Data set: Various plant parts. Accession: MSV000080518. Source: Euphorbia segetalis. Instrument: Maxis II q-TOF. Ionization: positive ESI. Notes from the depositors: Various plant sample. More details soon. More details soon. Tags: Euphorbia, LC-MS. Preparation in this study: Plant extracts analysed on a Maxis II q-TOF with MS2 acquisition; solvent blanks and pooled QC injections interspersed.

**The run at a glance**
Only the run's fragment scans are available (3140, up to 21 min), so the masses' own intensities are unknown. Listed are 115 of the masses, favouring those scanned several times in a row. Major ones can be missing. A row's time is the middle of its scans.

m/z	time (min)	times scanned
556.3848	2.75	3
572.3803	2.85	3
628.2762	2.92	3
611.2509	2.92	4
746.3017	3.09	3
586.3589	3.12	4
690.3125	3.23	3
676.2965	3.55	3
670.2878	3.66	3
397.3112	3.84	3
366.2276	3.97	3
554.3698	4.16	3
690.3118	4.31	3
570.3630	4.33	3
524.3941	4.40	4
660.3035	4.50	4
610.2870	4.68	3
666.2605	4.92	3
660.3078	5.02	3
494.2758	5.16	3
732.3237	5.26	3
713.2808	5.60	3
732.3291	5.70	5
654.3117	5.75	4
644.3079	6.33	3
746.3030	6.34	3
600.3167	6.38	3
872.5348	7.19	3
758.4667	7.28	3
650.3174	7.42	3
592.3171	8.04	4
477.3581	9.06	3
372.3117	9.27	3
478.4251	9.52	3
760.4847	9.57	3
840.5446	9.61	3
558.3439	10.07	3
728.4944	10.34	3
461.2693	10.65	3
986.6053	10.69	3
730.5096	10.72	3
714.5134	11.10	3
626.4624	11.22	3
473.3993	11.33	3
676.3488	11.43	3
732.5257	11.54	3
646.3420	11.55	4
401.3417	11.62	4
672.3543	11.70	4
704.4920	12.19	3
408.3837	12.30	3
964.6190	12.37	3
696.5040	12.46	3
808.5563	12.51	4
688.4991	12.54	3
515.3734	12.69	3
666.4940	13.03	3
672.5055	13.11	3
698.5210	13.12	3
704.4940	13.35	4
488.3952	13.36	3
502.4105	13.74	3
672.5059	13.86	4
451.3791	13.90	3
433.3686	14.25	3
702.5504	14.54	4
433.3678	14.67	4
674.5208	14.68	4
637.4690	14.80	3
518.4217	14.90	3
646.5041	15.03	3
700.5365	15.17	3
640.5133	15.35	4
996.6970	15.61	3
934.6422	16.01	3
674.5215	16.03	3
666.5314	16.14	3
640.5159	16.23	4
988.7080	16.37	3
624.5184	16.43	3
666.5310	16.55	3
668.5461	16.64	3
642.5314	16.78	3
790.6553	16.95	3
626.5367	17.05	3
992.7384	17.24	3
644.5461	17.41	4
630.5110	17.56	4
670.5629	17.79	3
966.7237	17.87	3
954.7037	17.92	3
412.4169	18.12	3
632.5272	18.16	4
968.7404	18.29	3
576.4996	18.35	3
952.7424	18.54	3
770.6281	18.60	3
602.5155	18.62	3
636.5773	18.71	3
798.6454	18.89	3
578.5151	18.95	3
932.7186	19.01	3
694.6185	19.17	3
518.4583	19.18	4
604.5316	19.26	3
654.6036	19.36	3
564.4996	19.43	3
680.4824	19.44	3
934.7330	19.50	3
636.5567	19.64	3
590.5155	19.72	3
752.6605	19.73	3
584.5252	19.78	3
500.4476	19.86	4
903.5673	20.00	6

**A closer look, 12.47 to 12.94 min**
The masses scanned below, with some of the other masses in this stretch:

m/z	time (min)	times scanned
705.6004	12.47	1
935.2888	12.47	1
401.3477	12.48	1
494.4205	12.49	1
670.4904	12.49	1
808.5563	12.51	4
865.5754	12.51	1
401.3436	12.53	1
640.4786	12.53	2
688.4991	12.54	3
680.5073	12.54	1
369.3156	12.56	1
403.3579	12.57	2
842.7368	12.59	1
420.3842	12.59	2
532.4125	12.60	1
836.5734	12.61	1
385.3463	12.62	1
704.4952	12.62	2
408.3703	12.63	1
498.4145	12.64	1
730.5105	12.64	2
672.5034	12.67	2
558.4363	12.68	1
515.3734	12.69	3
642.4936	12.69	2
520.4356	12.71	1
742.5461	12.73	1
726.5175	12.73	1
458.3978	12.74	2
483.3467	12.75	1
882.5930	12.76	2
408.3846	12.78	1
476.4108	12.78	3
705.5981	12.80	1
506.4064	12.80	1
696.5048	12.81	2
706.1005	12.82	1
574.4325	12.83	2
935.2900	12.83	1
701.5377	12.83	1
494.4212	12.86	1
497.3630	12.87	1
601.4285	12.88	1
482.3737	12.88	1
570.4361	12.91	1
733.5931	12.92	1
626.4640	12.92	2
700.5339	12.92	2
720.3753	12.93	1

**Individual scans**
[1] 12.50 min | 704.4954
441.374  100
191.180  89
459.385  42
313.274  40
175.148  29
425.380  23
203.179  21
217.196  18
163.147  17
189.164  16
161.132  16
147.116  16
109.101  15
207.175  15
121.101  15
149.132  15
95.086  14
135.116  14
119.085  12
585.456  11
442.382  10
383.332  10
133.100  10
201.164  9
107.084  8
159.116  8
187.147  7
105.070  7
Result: Likely formula C37H66O11 ([M+NH4]+, ion C37H70NO11+).
Fragment ions: 313.274: C19H37O3+ | 207.175: C14H23O+ | 203.179: C15H23+ | 201.164: C15H21+ | 191.180: C14H23+ | 189.164: C14H21+ | 187.147: C14H19+ | 175.148: C13H19+ | 163.147: C12H19+ | 161.132: C12H17+ | 159.116: C12H15+ | 149.132: C11H17+ | 147.116: C11H15+ | 135.116: C10H15+ | 119.085: C9H11+ | 109.101: C8H13+ | 107.084: C8H11+ | 105.070: C8H9+ | 95.086: C7H11+

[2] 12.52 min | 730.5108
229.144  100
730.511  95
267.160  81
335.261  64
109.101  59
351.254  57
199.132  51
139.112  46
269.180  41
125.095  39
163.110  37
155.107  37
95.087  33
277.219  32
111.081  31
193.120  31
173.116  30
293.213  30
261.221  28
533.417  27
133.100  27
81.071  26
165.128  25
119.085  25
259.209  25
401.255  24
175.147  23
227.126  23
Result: Ion formula C39H72NO11+; adduct and structure open.
Fragment ions: 730.511: precursor | 533.417: C33H57O5+ | 401.255: C24H35NO4+• | 351.254: C21H35O4+ | 335.261: C24H33N+• | 293.213: C21H27N+• | 267.160: C15H23O4+ | 261.221: C18H29O+ | 229.144: C12H21O4+ | 199.132: C11H19O3+ | 173.116: C9H17O3+ | 165.128: C11H17O+ | 155.107: C9H15O2+ | 139.112: C9H15O+ | 119.085: C9H11+ | 111.081: C7H11O+ | 109.101: C8H13+ | 81.071: C6H9+

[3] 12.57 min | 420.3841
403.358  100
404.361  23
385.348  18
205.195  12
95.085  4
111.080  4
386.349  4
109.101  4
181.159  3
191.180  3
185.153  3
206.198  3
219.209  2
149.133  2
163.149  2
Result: Tentative composition C27H50NO2+. This ion alone may not settle the call.

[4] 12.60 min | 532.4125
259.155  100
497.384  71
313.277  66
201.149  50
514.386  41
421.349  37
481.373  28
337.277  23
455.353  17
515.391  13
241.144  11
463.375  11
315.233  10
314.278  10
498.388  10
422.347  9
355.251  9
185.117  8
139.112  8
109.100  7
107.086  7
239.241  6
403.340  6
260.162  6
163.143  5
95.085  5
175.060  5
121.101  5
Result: By mass alone: 163.143 C7H19N2O2+, 107.086 C8H11+, 95.085 C7H11+.

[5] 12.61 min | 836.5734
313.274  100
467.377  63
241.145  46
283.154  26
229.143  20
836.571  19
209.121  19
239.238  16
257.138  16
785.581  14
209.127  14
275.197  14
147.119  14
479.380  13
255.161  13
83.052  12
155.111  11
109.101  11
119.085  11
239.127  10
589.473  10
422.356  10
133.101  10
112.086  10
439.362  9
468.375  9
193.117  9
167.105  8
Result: By mass alone: 119.085 C9H11+, 112.086 C5H10N3+, 109.101 C8H13+.

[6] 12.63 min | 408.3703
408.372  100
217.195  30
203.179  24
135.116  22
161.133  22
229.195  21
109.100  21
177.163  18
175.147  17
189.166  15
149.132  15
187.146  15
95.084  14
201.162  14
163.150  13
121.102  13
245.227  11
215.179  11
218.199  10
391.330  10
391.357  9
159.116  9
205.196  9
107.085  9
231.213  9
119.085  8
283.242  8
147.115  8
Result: Tentative composition C30H47+. The selected precursor is its M+1 isotope peak.

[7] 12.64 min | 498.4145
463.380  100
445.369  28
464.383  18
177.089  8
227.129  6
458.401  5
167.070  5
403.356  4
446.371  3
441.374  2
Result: Ion formula C29H56NO5+; adduct and structure open. A better scan would help confirm this.

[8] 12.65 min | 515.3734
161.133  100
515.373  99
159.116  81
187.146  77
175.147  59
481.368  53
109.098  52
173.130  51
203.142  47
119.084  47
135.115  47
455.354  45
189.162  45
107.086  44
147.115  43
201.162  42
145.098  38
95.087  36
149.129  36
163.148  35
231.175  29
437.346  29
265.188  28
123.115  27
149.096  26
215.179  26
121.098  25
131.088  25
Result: Tentative composition C32H51O5+. A better scan would help confirm this.

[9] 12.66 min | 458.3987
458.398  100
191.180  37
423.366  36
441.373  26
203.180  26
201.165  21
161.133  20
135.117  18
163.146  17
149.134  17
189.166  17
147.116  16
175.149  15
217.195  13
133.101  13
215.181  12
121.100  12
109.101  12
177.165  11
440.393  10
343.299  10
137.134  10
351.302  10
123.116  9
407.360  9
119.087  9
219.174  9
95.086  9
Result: Ion formula C30H52NO2+; adduct and structure open. A better scan would help confirm this.

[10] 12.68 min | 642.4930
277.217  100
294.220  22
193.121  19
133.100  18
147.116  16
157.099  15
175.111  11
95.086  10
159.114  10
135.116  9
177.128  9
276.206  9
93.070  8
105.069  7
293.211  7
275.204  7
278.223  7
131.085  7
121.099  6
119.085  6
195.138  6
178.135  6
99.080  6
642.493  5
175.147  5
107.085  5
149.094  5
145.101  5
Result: By mass alone: 147.116 C11H15+, 135.116 C10H15+, 131.085 C10H11+, 119.085 C9H11+, 105.069 C8H9+, 93.070 C7H9+.

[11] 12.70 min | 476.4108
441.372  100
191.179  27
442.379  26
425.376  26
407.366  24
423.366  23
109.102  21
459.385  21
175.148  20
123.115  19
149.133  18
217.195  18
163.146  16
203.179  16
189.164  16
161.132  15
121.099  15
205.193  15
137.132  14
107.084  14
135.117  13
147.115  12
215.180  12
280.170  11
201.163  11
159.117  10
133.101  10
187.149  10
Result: Likely formula C30H50O3 ([M+NH4]+, ion C30H54NO3+).
Fragment ions: 442.379: C30H50O2+• | 441.372: C30H49O2+ | 217.195: C16H25+ | 215.180: C16H23+ | 203.179: C15H23+ | 201.163: C15H21+ | 191.179: C14H23+ | 189.164: C14H21+ | 187.149: C14H19+ | 175.148: C13H19+ | 161.132: C12H17+ | 159.117: C12H15+ | 137.132: C10H17+ | 135.117: C10H15+

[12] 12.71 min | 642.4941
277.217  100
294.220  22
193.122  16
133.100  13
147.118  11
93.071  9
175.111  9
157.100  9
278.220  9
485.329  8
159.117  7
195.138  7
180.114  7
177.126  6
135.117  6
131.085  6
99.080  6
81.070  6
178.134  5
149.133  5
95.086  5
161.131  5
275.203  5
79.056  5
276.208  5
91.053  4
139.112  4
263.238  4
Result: By mass alone: 157.100 C12H13+, 135.117 C10H15+, 131.085 C10H11+, 95.086 C7H11+, 81.070 C6H9+.

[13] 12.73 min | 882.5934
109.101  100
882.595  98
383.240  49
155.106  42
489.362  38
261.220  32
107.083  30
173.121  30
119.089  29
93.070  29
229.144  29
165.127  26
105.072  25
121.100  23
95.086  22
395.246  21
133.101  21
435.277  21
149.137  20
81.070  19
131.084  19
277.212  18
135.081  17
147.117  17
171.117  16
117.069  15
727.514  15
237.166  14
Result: By mass alone: 171.117 C13H15+, 165.127 C11H17O+, 155.106 C9H15O2+, 147.117 C11H15+, 109.101 C8H13+, 95.086 C7H11+, 93.070 C7H9+, 81.070 C6H9+.

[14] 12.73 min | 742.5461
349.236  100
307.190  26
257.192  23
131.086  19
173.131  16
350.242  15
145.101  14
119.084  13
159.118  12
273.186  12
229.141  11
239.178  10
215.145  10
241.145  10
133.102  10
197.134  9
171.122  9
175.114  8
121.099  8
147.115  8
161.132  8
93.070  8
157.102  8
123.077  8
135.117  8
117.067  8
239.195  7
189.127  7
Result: By mass alone: 161.132 C12H17+, 145.101 C11H13+, 135.117 C10H15+, 131.086 C10H11+, 93.070 C7H9+.

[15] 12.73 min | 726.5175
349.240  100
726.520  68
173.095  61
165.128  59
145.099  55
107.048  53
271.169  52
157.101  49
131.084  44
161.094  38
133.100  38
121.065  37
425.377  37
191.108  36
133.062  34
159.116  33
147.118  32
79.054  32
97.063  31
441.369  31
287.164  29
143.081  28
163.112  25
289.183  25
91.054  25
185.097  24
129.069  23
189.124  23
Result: By mass alone: 159.116 C12H15+, 157.101 C12H13+, 143.081 C6H11N2O2+, 129.069 C10H9+, 121.065 C8H9O+, 91.054 C7H7+, 79.054 C6H7+. Possible markers: 91.054 (benzyl or tropylium).

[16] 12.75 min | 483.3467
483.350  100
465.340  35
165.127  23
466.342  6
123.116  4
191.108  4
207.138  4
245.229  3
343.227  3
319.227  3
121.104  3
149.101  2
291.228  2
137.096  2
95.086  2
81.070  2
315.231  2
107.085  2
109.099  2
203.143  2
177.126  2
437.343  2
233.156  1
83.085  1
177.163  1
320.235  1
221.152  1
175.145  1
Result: By mass alone: 123.116 C9H15+, 81.070 C6H9+.

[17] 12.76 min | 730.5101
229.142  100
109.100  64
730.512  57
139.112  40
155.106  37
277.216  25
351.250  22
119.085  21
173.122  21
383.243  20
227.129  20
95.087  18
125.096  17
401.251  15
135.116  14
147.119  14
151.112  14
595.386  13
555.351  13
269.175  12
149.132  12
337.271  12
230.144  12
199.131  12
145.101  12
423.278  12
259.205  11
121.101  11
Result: Likely formula C39H68O11 ([M+NH4]+, ion C39H72NO11+).
Fragment ions: 730.512: precursor | 555.351: C30H51O9+ | 401.251: C21H37O7+ | 383.243: C21H35O6+ | 277.216: C18H29O2+ | 269.175: C15H25O4+ | 259.205: C18H27O+ | 229.142: C12H21O4+ | 227.129: C15H17NO+• | 155.106: C9H15O2+ | 151.112: C10H15O+ | 149.132: C11H17+ | 145.101: C11H13+ | 139.112: C9H15O+ | 135.116: C10H15+ | 125.096: C8H13O+ | 119.085: C9H11+ | 109.100: C8H13+

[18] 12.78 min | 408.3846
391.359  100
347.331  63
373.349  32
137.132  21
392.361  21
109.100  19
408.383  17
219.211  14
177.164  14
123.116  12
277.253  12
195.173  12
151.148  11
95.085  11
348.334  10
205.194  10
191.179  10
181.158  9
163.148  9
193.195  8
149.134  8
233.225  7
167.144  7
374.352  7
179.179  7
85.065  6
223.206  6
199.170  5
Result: Likely formula C26H46O2 ([M+NH4]+, ion C26H50NO2+).
Fragment ions: 408.383: precursor | 347.331: C24H43O+ | 277.253: C19H33O+ | 233.225: C17H29+ | 219.211: C16H27+ | 205.194: C15H25+ | 193.195: C14H25+ | 191.179: C14H23+ | 181.158: C12H21O+ | 179.179: C13H23+ | 177.164: C13H21+ | 163.148: C12H19+ | 151.148: C11H19+ | 137.132: C10H17+ | 123.116: C9H15+ | 109.100: C8H13+ | 95.085: C7H11+ | 85.065: C5H9O+

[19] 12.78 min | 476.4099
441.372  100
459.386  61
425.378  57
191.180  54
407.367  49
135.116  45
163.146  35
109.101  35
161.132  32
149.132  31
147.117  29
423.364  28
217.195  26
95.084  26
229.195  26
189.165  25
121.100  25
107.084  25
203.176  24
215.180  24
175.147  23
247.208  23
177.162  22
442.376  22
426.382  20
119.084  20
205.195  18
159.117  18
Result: Likely formula C30H50O3 ([M+NH4]+, ion C30H54NO3+).
Fragment ions: 441.372: C30H49O2+ | 229.195: C17H25+ | 217.195: C16H25+ | 205.195: C15H25+ | 191.180: C14H23+ | 175.147: C13H19+ | 161.132: C12H17+ | 159.117: C12H15+ | 149.132: C11H17+ | 147.117: C11H15+ | 135.116: C10H15+ | 119.084: C9H11+ | 109.101: C8H13+

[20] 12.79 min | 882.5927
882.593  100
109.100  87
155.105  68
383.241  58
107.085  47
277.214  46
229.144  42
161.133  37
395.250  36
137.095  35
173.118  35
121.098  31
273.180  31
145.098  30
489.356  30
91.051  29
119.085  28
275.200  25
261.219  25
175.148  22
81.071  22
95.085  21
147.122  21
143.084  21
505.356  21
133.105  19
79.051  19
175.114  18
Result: By mass alone: 143.084 C11H11+, 119.085 C9H11+, 107.085 C8H11+, 95.085 C7H11+.

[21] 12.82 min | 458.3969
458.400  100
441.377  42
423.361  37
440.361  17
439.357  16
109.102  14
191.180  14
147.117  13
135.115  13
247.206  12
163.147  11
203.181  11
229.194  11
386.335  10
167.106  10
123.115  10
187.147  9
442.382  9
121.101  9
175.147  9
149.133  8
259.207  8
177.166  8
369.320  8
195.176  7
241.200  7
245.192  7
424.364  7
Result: Tentative composition C30H52NO2+. A better scan would help confirm this.

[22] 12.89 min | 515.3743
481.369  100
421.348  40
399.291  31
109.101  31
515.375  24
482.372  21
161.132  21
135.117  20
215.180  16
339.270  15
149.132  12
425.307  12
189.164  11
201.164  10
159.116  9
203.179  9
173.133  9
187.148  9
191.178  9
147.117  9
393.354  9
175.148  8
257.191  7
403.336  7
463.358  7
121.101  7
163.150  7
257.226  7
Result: Ion formula C32H51O5+; adduct and structure open.

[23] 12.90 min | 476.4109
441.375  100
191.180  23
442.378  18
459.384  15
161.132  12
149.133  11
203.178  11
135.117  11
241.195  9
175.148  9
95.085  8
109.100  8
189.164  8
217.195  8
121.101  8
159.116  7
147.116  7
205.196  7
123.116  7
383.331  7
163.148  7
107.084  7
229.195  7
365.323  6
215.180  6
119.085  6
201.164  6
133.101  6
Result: Likely formula C30H50O3 ([M+NH4]+, ion C30H54NO3+).

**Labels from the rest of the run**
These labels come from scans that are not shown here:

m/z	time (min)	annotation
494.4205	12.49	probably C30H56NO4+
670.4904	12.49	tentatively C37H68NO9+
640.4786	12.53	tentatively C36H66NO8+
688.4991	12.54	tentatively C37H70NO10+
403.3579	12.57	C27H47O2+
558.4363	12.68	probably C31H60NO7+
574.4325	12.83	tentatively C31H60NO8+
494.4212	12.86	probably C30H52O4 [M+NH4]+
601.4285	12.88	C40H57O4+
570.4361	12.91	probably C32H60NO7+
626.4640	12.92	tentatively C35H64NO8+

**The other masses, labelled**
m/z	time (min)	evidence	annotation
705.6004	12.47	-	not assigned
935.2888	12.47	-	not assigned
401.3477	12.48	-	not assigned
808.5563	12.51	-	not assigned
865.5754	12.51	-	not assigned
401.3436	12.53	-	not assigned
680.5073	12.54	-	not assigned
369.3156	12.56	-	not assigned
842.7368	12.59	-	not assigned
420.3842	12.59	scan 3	tentatively C27H50NO2+
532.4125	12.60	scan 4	not assigned
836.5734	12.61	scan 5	not assigned
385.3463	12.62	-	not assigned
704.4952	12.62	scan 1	probably C37H66O11 [M+NH4]+
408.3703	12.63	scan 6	perhaps an isotope peak of C30H47+
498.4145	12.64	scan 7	probably C29H56NO5+
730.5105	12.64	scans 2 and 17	probably C39H68O11 [M+NH4]+
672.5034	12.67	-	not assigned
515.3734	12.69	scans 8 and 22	tentatively C32H51O5+
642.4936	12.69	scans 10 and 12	not assigned
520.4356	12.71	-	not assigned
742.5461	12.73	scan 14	not assigned
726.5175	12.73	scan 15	not assigned
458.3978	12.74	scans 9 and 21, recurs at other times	probably C30H52NO2+ (perhaps background, or a peak's tail)
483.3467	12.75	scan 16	not assigned
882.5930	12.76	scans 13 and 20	not assigned
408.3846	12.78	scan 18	probably C26H46O2 [M+NH4]+
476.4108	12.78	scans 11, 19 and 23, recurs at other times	probably C30H50O3 [M+NH4]+ (perhaps background, or a peak's tail)
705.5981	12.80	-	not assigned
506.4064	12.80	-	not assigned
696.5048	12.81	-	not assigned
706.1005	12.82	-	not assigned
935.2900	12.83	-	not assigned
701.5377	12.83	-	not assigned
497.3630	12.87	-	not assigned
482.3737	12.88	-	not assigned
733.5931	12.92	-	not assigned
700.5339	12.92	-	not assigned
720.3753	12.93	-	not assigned